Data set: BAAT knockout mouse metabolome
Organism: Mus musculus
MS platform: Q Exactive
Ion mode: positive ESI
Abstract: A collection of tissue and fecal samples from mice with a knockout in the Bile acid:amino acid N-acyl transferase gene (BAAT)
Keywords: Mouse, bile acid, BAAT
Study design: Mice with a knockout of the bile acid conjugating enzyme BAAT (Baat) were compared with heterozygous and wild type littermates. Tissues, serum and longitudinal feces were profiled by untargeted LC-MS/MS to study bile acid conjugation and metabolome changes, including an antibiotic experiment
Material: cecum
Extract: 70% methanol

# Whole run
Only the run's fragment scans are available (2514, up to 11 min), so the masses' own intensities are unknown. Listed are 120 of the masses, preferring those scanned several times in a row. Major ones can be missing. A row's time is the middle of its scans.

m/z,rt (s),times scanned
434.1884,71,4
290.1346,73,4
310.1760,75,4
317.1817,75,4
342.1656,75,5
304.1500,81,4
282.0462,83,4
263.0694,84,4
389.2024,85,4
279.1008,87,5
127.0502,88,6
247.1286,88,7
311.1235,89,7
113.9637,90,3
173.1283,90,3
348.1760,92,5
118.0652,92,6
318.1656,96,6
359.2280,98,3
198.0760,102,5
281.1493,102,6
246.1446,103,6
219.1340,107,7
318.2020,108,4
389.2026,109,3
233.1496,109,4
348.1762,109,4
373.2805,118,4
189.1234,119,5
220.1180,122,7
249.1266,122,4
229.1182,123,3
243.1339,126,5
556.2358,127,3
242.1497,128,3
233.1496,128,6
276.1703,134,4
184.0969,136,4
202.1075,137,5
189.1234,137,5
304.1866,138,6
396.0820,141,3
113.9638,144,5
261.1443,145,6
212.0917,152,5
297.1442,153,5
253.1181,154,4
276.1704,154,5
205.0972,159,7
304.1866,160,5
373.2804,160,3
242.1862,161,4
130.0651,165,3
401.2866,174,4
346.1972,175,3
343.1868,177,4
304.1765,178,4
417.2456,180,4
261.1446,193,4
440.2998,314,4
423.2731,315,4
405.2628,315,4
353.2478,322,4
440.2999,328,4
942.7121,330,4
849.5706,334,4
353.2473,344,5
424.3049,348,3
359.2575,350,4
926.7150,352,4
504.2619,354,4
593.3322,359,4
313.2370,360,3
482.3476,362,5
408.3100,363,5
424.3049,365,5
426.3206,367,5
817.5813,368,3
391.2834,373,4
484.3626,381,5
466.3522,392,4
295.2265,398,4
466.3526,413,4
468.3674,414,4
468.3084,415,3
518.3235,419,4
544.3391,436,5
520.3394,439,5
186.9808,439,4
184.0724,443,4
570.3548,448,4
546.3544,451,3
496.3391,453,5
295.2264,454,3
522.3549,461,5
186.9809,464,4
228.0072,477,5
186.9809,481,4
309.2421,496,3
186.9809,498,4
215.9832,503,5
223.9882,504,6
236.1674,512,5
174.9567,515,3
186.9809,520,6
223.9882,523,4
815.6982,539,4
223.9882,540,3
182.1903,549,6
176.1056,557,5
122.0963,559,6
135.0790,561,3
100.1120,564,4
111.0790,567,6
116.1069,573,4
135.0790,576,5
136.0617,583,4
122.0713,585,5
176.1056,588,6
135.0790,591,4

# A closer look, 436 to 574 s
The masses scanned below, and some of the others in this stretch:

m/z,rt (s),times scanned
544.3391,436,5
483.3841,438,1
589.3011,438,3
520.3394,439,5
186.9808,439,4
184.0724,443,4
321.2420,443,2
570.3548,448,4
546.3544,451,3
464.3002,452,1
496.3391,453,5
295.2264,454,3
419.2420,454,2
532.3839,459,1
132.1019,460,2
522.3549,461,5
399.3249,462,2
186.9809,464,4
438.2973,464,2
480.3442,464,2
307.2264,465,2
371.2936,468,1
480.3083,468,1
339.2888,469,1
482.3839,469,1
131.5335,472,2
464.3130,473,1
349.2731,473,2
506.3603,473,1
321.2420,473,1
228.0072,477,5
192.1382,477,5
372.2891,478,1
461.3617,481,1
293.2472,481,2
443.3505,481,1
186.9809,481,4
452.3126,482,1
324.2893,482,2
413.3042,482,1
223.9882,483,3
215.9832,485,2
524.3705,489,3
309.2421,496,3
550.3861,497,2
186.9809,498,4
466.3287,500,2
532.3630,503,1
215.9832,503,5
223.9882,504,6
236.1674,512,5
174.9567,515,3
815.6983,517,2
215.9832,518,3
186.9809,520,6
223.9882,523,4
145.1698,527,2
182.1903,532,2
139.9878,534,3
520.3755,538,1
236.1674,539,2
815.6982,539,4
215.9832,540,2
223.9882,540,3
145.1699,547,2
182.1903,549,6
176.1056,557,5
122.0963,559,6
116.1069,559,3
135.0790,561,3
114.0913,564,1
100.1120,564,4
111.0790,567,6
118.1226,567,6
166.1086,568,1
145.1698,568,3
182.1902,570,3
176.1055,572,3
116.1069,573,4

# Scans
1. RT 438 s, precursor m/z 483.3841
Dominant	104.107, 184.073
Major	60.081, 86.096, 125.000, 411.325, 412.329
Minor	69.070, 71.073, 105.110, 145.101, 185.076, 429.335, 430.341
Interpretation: Fragments with one fitting formula: 145.101 C11H13+, 104.107 C5H14NO+, 86.096 C5H12N+, 60.081 C3H10N+. Possible markers: 104.107 (choline).

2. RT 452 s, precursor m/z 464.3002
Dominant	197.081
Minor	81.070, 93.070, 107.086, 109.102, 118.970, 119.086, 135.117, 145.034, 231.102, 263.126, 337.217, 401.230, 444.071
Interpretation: Ion formula C26H42NO6+; adduct and structure open. Estimated probability 0.97. Class: Prenol lipids.
Annotated peaks: m/z 231.102 C14H15O3+ | m/z 197.081 C10H13O4+ | m/z 135.117 C10H15+ | m/z 119.086 C9H11+ | m/z 109.102 C8H13+ | m/z 107.086 C8H11+ | m/z 93.070 C7H9+ | m/z 81.070 C6H9+

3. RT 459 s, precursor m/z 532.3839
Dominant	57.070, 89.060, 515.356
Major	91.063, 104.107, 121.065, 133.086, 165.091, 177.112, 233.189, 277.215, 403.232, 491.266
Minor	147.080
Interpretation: Ion formula C28H54NO8+; adduct and structure open. Estimated probability 0.99.
Annotated peaks: m/z 515.356 C28H51O8+ loss of NH3 | m/z 403.232 C20H35O8+ | m/z 277.215 C18H29O2+ | m/z 233.189 C16H25O+ | m/z 165.091 C10H13O2+ | m/z 147.080 C10H11O+ | m/z 121.065 C8H9O+ | m/z 57.070 C4H9+

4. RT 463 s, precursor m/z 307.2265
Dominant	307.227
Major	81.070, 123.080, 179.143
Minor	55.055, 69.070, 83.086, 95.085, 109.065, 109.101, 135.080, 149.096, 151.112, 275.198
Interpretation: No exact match. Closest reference: FA 18:3;O ([M+H-H2O]+ 277.2162), shifted by +30.0106 (+CH2O). (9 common, 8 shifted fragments) Ion formula C19H31O3+. The formula is firmer than the structure.
Annotated peaks: m/z 307.227 C19H31O3+ (precursor) | m/z 179.143 C12H19O+ | m/z 151.112 C10H15O+ | m/z 149.096 C10H13O+ | m/z 135.080 C9H11O+ | m/z 123.080 C8H11O+ | m/z 109.101 C8H13+ | m/z 109.065 C7H9O+ | m/z 95.085 C7H11+ | m/z 83.086 C6H11+ | m/z 81.070 C6H9+ | m/z 69.070 C5H9+ | m/z 55.055 C4H7+

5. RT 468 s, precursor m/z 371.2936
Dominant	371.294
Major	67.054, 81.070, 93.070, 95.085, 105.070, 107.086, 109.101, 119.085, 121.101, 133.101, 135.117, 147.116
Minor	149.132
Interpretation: Ion formula C25H39O2+; adduct and structure open. Estimated probability 1.00. Class: Steroids and steroid derivatives.
Annotated peaks: m/z 371.294 C25H39O2+ (precursor) | m/z 149.132 C11H17+ | m/z 147.116 C11H15+ | m/z 135.117 C10H15+ | m/z 133.101 C10H13+ | m/z 121.101 C9H13+ | m/z 119.085 C9H11+ | m/z 109.101 C8H13+ | m/z 107.086 C8H11+ | m/z 105.070 C8H9+ | m/z 95.085 C7H11+ | m/z 93.070 C7H9+ | m/z 81.070 C6H9+ | m/z 67.054 C5H7+

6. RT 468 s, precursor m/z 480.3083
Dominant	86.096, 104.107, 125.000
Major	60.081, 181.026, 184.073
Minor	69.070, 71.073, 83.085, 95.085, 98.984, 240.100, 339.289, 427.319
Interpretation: Ion formula C23H47NO7P+; adduct and structure open. Estimated probability 1.00. Class: Glycerophospholipids.
Annotated peaks: m/z 339.289 C21H39O3+ | m/z 184.073 C5H15NO4P+ | m/z 181.026 C5H10O5P+ | m/z 125.000 C2H6O4P+ | m/z 104.107 C5H14NO+ | m/z 98.984 H4O4P+ | m/z 95.085 C7H11+ | m/z 86.096 C5H12N+ | m/z 83.085 C6H11+ | m/z 69.070 C5H9+ | m/z 60.081 C3H10N+

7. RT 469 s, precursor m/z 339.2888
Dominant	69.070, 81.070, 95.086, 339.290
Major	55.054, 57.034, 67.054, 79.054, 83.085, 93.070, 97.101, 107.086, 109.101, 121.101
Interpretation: Ion formula C21H39O3+; adduct and structure open. Estimated probability 1.00. Class: Glycerolipids. May be an in-source fragment.
Annotated peaks: m/z 339.290 C21H39O3+ (precursor) | m/z 121.101 C9H13+ | m/z 109.101 C8H13+ | m/z 107.086 C8H11+ | m/z 97.101 C7H13+ | m/z 95.086 C7H11+ | m/z 93.070 C7H9+ | m/z 83.085 C6H11+ | m/z 81.070 C6H9+ | m/z 79.054 C6H7+ | m/z 69.070 C5H9+ | m/z 67.054 C5H7+ | m/z 57.034 C3H5O+ | m/z 55.054 C4H7+

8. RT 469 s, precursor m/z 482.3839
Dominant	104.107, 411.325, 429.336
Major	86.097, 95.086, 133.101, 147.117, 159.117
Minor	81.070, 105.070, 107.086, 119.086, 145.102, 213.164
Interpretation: Ion formula C28H52NO5+; adduct and structure open. Estimated probability 0.98.
Annotated peaks: m/z 429.336 C28H45O3+ loss of 2 H2O + NH3 | m/z 411.325 C28H43O2+ | m/z 213.164 C16H21+ | m/z 159.117 C12H15+ | m/z 147.117 C11H15+ | m/z 145.102 C11H13+ | m/z 133.101 C10H13+ | m/z 119.086 C9H11+ | m/z 107.086 C8H11+ | m/z 105.070 C8H9+ | m/z 95.086 C7H11+ | m/z 81.070 C6H9+

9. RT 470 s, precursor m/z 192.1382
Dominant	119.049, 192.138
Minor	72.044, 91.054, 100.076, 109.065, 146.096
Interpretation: [M+H]+ of C12H17NO: DEET, CCN(CC)C(=O)c1cccc(C)c1. Estimated probability 0.94. Class: Benzene and substituted derivatives.
Possible structures for C12H17NO [M+H]+ (probability): DEET, CCN(CC)C(=O)c1cccc(C)c1 (94%) | other (6%)
Annotated peaks: m/z 192.138 C12H18NO+ (precursor) | m/z 146.096 C10H12N+ loss of C2H6O | m/z 119.049 C8H7O+ (*C(=O)c1cccc(C)c1) | m/z 109.065 C7H9O+ loss of C5H9N | m/z 100.076 C5H10NO+ (*C(=O)N(CC)CC) | m/z 91.054 C7H7+ (*c1cccc(C)c1) | m/z 72.044 C3H6NO+

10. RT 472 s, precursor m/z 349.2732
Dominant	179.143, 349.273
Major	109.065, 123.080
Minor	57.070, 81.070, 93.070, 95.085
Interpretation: Ion formula C22H37O3+; adduct and structure open. Estimated probability 1.00.
Annotated peaks: m/z 349.273 C22H37O3+ (precursor) | m/z 179.143 C12H19O+ | m/z 123.080 C8H11O+ | m/z 109.065 C7H9O+ | m/z 95.085 C7H11+ | m/z 93.070 C7H9+ | m/z 81.070 C6H9+ | m/z 57.070 C4H9+

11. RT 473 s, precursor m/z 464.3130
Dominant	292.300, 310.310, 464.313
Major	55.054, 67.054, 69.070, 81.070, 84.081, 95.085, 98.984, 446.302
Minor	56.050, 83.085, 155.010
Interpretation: Ion C23H47NO6P+, likely [M+H]+ of C23H46NO6P; structure open. Estimated probability 0.96. Class: Glycerophospholipids.
Possible structures for C23H46NO6P [M+H]+ (probability): CCCCCC=CCC=CCCCCCCCCNCCOP(=O)(O)OCC(O)CO (in silico) (13%) | other (87%)
Annotated peaks: m/z 464.313 C23H47NO6P+ (precursor) | m/z 446.302 C23H45NO5P+ loss of H2O | m/z 310.310 C20H40NO+ | m/z 292.300 C20H38N+ | m/z 155.010 C3H8O5P+ | m/z 98.984 H4O4P+ | m/z 95.085 C7H11+ | m/z 84.081 C5H10N+ | m/z 83.085 C6H11+ | m/z 81.070 C6H9+ | m/z 69.070 C5H9+ | m/z 67.054 C5H7+ | m/z 56.050 C3H6N+ | m/z 55.054 C4H7+

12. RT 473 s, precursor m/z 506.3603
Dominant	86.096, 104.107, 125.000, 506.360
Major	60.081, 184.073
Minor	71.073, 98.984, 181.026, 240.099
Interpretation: Ion C26H53NO6P+, likely [M+H]+ of C26H52NO6P; structure open. Estimated probability 0.94.
Annotated peaks: m/z 506.360 C26H53NO6P+ (precursor) | m/z 240.099 C8H19NO5P+ | m/z 184.073 C5H15NO4P+ | m/z 181.026 C5H10O5P+ | m/z 125.000 C2H6O4P+ | m/z 104.107 C5H14NO+ | m/z 98.984 H4O4P+ | m/z 86.096 C5H12N+ | m/z 60.081 C3H10N+

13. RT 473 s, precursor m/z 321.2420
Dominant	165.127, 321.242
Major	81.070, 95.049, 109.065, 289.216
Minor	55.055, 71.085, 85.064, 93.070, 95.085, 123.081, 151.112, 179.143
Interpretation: Ion formula C20H33O3+; adduct and structure open. Estimated probability 1.00.
Annotated peaks: m/z 321.242 C20H33O3+ (precursor) | m/z 289.216 C19H29O2+ loss of CH4O | m/z 179.143 C12H19O+ | m/z 165.127 C11H17O+ | m/z 151.112 C10H15O+ | m/z 123.081 C8H11O+ | m/z 109.065 C7H9O+ | m/z 95.085 C7H11+ | m/z 95.049 C6H7O+ | m/z 93.070 C7H9+ | m/z 85.064 C5H9O+ | m/z 81.070 C6H9+ | m/z 71.085 C5H11+ | m/z 55.055 C4H7+

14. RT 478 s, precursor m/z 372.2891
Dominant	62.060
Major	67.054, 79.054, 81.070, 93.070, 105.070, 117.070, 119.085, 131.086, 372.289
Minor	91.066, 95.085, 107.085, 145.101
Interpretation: Level 3: NAE 22:6 | C24H37NO2 | [M+H]+. The chain is known only by its carbons and double bonds.
Annotated peaks: m/z 372.289 C24H38NO2+ (precursor) | m/z 145.101 C11H13+ | m/z 131.086 C10H11+ | m/z 119.085 C9H11+ | m/z 117.070 C9H9+ | m/z 107.085 C8H11+ | m/z 105.070 C8H9+ | m/z 95.085 C7H11+ | m/z 93.070 C7H9+ | m/z 81.070 C6H9+ | m/z 79.054 C6H7+ | m/z 67.054 C5H7+ | m/z 62.060 C2H8NO+

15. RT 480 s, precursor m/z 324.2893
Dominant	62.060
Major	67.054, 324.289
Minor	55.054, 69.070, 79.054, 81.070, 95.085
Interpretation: [M+H]+ of NAE 18:2, C20H37NO2. Estimated probability 0.99.
Annotated peaks: m/z 324.289 C20H38NO2+ (precursor) | m/z 95.085 C7H11+ | m/z 81.070 C6H9+ | m/z 79.054 C6H7+ | m/z 69.070 C5H9+ | m/z 67.054 C5H7+ | m/z 62.060 C2H8NO+ | m/z 55.054 C4H7+

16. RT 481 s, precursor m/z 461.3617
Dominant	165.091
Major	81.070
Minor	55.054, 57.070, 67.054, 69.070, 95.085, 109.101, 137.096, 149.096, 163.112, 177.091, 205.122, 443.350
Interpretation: Ion formula C29H49O4+; adduct and structure open. Estimated probability 1.00. Class: Prenol lipids.
Annotated peaks: m/z 443.350 C29H47O3+ loss of H2O | m/z 205.122 C13H17O2+ | m/z 177.091 C11H13O2+ | m/z 165.091 C10H13O2+ | m/z 163.112 C11H15O+ | m/z 149.096 C10H13O+ | m/z 137.096 C9H13O+ | m/z 109.101 C8H13+ | m/z 95.085 C7H11+ | m/z 81.070 C6H9+ | m/z 69.070 C5H9+ | m/z 67.054 C5H7+ | m/z 57.070 C4H9+ | m/z 55.054 C4H7+

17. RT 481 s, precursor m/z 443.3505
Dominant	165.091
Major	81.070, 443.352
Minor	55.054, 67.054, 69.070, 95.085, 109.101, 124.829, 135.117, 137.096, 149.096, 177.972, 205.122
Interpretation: Ion formula C29H47O3+; adduct and structure open. Estimated probability 1.00.
Possible structures (probability): 13'-carboxy-alpha-tocopherol, Cc1c(C)c2c(c(C)c1O)CCC(C)(CCCC(C)CCCC(C)CCCC(C)C(=O)O)O2 as [M+H-H2O]+ (17%) | CC(C)=CCCC(C)=CCCC(C)=CCCC(C)(O)CCc1c(C)c(O)c(C)c(C)c1O as [M+H]+ (6%) | CC(C=O)=CCCC(C)CCCC(C)CCCC1(C)CCc2c(C)c(O)c(C)c(C)c2O1 as [M+H]+ (in silico) (4%) | other (73%)
Annotated peaks: m/z 443.352 C29H47O3+ (precursor) | m/z 205.122 C13H17O2+ | m/z 165.091 C10H13O2+ | m/z 149.096 C10H13O+ | m/z 137.096 C9H13O+ | m/z 135.117 C10H15+ | m/z 109.101 C8H13+ | m/z 95.085 C7H11+ | m/z 81.070 C6H9+ | m/z 69.070 C5H9+ | m/z 67.054 C5H7+ | m/z 55.054 C4H7+

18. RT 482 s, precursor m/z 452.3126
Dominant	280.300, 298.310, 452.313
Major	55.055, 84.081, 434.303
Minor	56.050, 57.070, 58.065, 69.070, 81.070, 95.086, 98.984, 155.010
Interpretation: [M+H]+ of LPE O-17:1, C22H46NO6P. Estimated probability 0.97.
Annotated peaks: m/z 452.313 C22H47NO6P+ (precursor) | m/z 434.303 C22H45NO5P+ loss of H2O | m/z 298.310 C19H40NO+ | m/z 280.300 C19H38N+ | m/z 155.010 C3H8O5P+ | m/z 98.984 H4O4P+ | m/z 95.086 C7H11+ | m/z 84.081 C5H10N+ | m/z 81.070 C6H9+ | m/z 69.070 C5H9+ | m/z 58.065 C3H8N+ | m/z 57.070 C4H9+ | m/z 56.050 C3H6N+ | m/z 55.055 C4H7+

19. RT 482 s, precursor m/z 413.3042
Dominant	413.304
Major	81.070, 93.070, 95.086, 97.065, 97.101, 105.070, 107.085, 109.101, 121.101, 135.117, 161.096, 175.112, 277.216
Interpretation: Ion formula C27H41O3+; adduct and structure open. Estimated probability 1.00. Class: Steroids and steroid derivatives.
Annotated peaks: m/z 413.304 C27H41O3+ (precursor) | m/z 277.216 C18H29O2+ | m/z 175.112 C12H15O+ | m/z 161.096 C11H13O+ | m/z 135.117 C10H15+ | m/z 121.101 C9H13+ | m/z 109.101 C8H13+ | m/z 107.085 C8H11+ | m/z 105.070 C8H9+ | m/z 97.101 C7H13+ | m/z 97.065 C6H9O+ | m/z 95.086 C7H11+ | m/z 93.070 C7H9+ | m/z 81.070 C6H9+

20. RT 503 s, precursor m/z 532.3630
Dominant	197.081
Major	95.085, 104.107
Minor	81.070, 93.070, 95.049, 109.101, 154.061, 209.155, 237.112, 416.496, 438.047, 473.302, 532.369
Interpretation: Ion formula C31H50NO6+; adduct and structure open. Estimated probability 0.96. Class: Prenol lipids.
Annotated peaks: m/z 532.369 C31H50NO6+ (precursor) | m/z 237.112 C13H17O4+ | m/z 197.081 C10H13O4+ | m/z 109.101 C8H13+ | m/z 95.085 C7H11+ | m/z 95.049 C6H7O+ | m/z 93.070 C7H9+ | m/z 81.070 C6H9+

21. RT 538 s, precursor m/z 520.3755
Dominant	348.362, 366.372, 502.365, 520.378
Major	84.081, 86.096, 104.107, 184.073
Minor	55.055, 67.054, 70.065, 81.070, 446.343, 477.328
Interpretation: Ion formula C27H55NO6P+; adduct and structure open. Estimated probability 0.96. Class: Glycerophospholipids.
Annotated peaks: m/z 520.378 C27H55NO6P+ (precursor) | m/z 502.365 C27H53NO5P+ loss of H2O | m/z 366.372 C24H48NO+ | m/z 348.362 C24H46N+ | m/z 184.073 C5H15NO4P+ | m/z 104.107 C5H14NO+ | m/z 86.096 C5H12N+ | m/z 84.081 C5H10N+ | m/z 81.070 C6H9+ | m/z 70.065 C4H8N+ | m/z 67.054 C5H7+ | m/z 55.055 C4H7+

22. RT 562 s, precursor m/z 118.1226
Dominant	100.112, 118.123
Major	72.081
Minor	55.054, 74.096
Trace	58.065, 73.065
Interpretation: Likely N,N-Diethylethanolamine, CCN(CC)CCO (C6H15NO, [M+H]+). Estimated probability 0.88.
Possible structures for C6H15NO [M+H]+ (probability): N,N-Diethylethanolamine, CCN(CC)CCO (88%) | other (12%)
Annotated peaks: m/z 118.123 C6H16NO+ (precursor) | m/z 100.112 C6H14N+ loss of H2O | m/z 74.096 C4H12N+ loss of C2H4O | m/z 73.065 C4H9O+ loss of C2H7N | m/z 72.081 C4H10N+ loss of C2H6O | m/z 58.065 C3H8N+ loss of C3H8O | m/z 55.054 C4H7+

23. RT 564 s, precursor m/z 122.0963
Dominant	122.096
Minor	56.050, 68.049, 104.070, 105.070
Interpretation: Ion C8H12N+, likely [M+H]+ of C8H11N; structure open. Estimated probability 0.93.
Possible structures for C8H11N [M+H]+ (probability): tricyclo[3.2.1.02,4]oct-6-en-3-amine, NC1C2C3C=CC(C3)C12 (22%) | bicyclo[5.1.0]octa-2,4-dien-1-amine, NC12C=CC=CCC1C2 (9%) | 6-methylcyclohepta-1,3,5-trien-1-amine, CC1=CC=CC=C(N)C1 (6%) | Phenethylamine, NCCc1ccccc1 (6%) | Phenylethylamine, CC(N)c1ccccc1 (4%) | other (53%)
Annotated peaks: m/z 122.096 C8H12N+ (precursor) | m/z 105.070 C8H9+ loss of NH3 | m/z 68.049 C4H6N+ loss of C4H6 | m/z 56.050 C3H6N+ loss of C5H6

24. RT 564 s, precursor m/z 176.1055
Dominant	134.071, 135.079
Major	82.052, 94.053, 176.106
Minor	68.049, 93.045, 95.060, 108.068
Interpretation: Fragments with one fitting formula: 134.071 C7H8N3+, 68.049 C4H6N+.

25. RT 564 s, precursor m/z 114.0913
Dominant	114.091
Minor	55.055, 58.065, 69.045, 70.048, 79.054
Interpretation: Ion C6H12NO+, likely [M+H]+ of C6H11NO; structure open.

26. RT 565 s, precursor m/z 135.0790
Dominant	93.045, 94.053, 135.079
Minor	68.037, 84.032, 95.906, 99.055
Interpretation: Fragments with one fitting formula: 93.045 C5H5N2+.

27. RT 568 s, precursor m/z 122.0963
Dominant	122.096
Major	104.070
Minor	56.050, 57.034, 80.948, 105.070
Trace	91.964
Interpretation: Ion formula C8H12N+; adduct and structure open.

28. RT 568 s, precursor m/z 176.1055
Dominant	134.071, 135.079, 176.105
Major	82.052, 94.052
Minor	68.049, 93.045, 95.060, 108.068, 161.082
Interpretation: Fragments with one fitting formula: 161.082 C8H9N4+, 134.071 C7H8N3+, 68.049 C4H6N+.

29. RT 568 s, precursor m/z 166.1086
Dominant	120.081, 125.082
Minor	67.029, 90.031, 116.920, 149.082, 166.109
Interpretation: Ion formula C7H12N5+; adduct and structure open. A better scan would help confirm this. Much of the strong signal is not assigned to this ion.

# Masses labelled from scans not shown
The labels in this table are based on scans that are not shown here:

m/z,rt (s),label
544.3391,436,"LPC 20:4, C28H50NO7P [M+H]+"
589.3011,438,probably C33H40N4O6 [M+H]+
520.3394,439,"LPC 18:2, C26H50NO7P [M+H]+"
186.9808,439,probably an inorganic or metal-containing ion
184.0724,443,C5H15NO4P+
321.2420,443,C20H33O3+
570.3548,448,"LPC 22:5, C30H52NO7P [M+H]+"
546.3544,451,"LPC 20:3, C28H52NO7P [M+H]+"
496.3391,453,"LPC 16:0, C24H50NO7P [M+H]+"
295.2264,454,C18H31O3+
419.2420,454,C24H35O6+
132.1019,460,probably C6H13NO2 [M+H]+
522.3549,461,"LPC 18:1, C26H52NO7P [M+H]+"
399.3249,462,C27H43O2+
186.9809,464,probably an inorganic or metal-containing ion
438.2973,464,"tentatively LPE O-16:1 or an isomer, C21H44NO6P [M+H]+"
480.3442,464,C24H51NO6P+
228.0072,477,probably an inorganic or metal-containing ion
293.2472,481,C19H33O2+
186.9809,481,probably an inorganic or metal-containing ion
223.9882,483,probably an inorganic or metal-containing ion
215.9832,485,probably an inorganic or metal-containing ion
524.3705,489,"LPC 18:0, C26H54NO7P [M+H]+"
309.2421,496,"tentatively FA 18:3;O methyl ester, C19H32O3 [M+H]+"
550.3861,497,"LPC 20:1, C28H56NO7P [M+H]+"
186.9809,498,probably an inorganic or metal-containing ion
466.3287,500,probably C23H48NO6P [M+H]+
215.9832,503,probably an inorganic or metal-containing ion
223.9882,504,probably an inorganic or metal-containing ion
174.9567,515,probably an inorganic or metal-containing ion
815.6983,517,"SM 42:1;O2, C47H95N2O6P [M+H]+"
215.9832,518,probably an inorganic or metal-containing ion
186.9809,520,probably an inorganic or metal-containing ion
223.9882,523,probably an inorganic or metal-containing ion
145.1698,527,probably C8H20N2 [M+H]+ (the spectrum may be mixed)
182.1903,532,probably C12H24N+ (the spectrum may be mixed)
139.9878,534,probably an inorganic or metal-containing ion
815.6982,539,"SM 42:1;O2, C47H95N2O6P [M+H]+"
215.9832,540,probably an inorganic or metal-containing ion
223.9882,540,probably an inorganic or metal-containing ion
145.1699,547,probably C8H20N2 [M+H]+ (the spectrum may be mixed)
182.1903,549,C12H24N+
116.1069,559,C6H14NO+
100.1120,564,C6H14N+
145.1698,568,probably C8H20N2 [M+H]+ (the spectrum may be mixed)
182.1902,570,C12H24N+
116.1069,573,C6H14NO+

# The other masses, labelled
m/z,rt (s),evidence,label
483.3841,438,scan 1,no label
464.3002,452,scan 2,C26H42NO6+
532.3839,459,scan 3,C28H54NO8+
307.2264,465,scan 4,C19H31O3+
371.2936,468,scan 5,C25H39O2+
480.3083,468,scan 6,C23H47NO7P+
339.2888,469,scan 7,C21H39O3+
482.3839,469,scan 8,C28H52NO5+
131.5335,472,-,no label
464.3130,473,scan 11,probably C23H46NO6P [M+H]+
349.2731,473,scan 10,C22H37O3+
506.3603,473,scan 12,probably C26H52NO6P [M+H]+
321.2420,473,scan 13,C20H33O3+
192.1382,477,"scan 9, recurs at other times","DEET, C12H17NO [M+H]+ (perhaps background, or a peak's tail)"
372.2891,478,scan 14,"NAE 22:6, C24H37NO2 [M+H]+"
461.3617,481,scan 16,C29H49O4+
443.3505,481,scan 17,C29H47O3+
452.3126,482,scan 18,"LPE O-17:1, C22H46NO6P [M+H]+"
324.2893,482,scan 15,"NAE 18:2, C20H37NO2 [M+H]+"
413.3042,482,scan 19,C27H41O3+
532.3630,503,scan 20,C31H50NO6+
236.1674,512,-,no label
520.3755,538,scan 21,C27H55NO6P+
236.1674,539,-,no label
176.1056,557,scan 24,no label
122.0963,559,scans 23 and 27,probably C8H11N [M+H]+
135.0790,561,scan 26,no label
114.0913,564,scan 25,probably C6H11NO [M+H]+
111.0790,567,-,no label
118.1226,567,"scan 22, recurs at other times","likely N,N-Diethylethanolamine, C6H15NO [M+H]+, usually a lab contaminant (perhaps background, or a peak's tail)"
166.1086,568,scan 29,probably C7H12N5+ (the spectrum may be mixed)
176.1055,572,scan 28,no label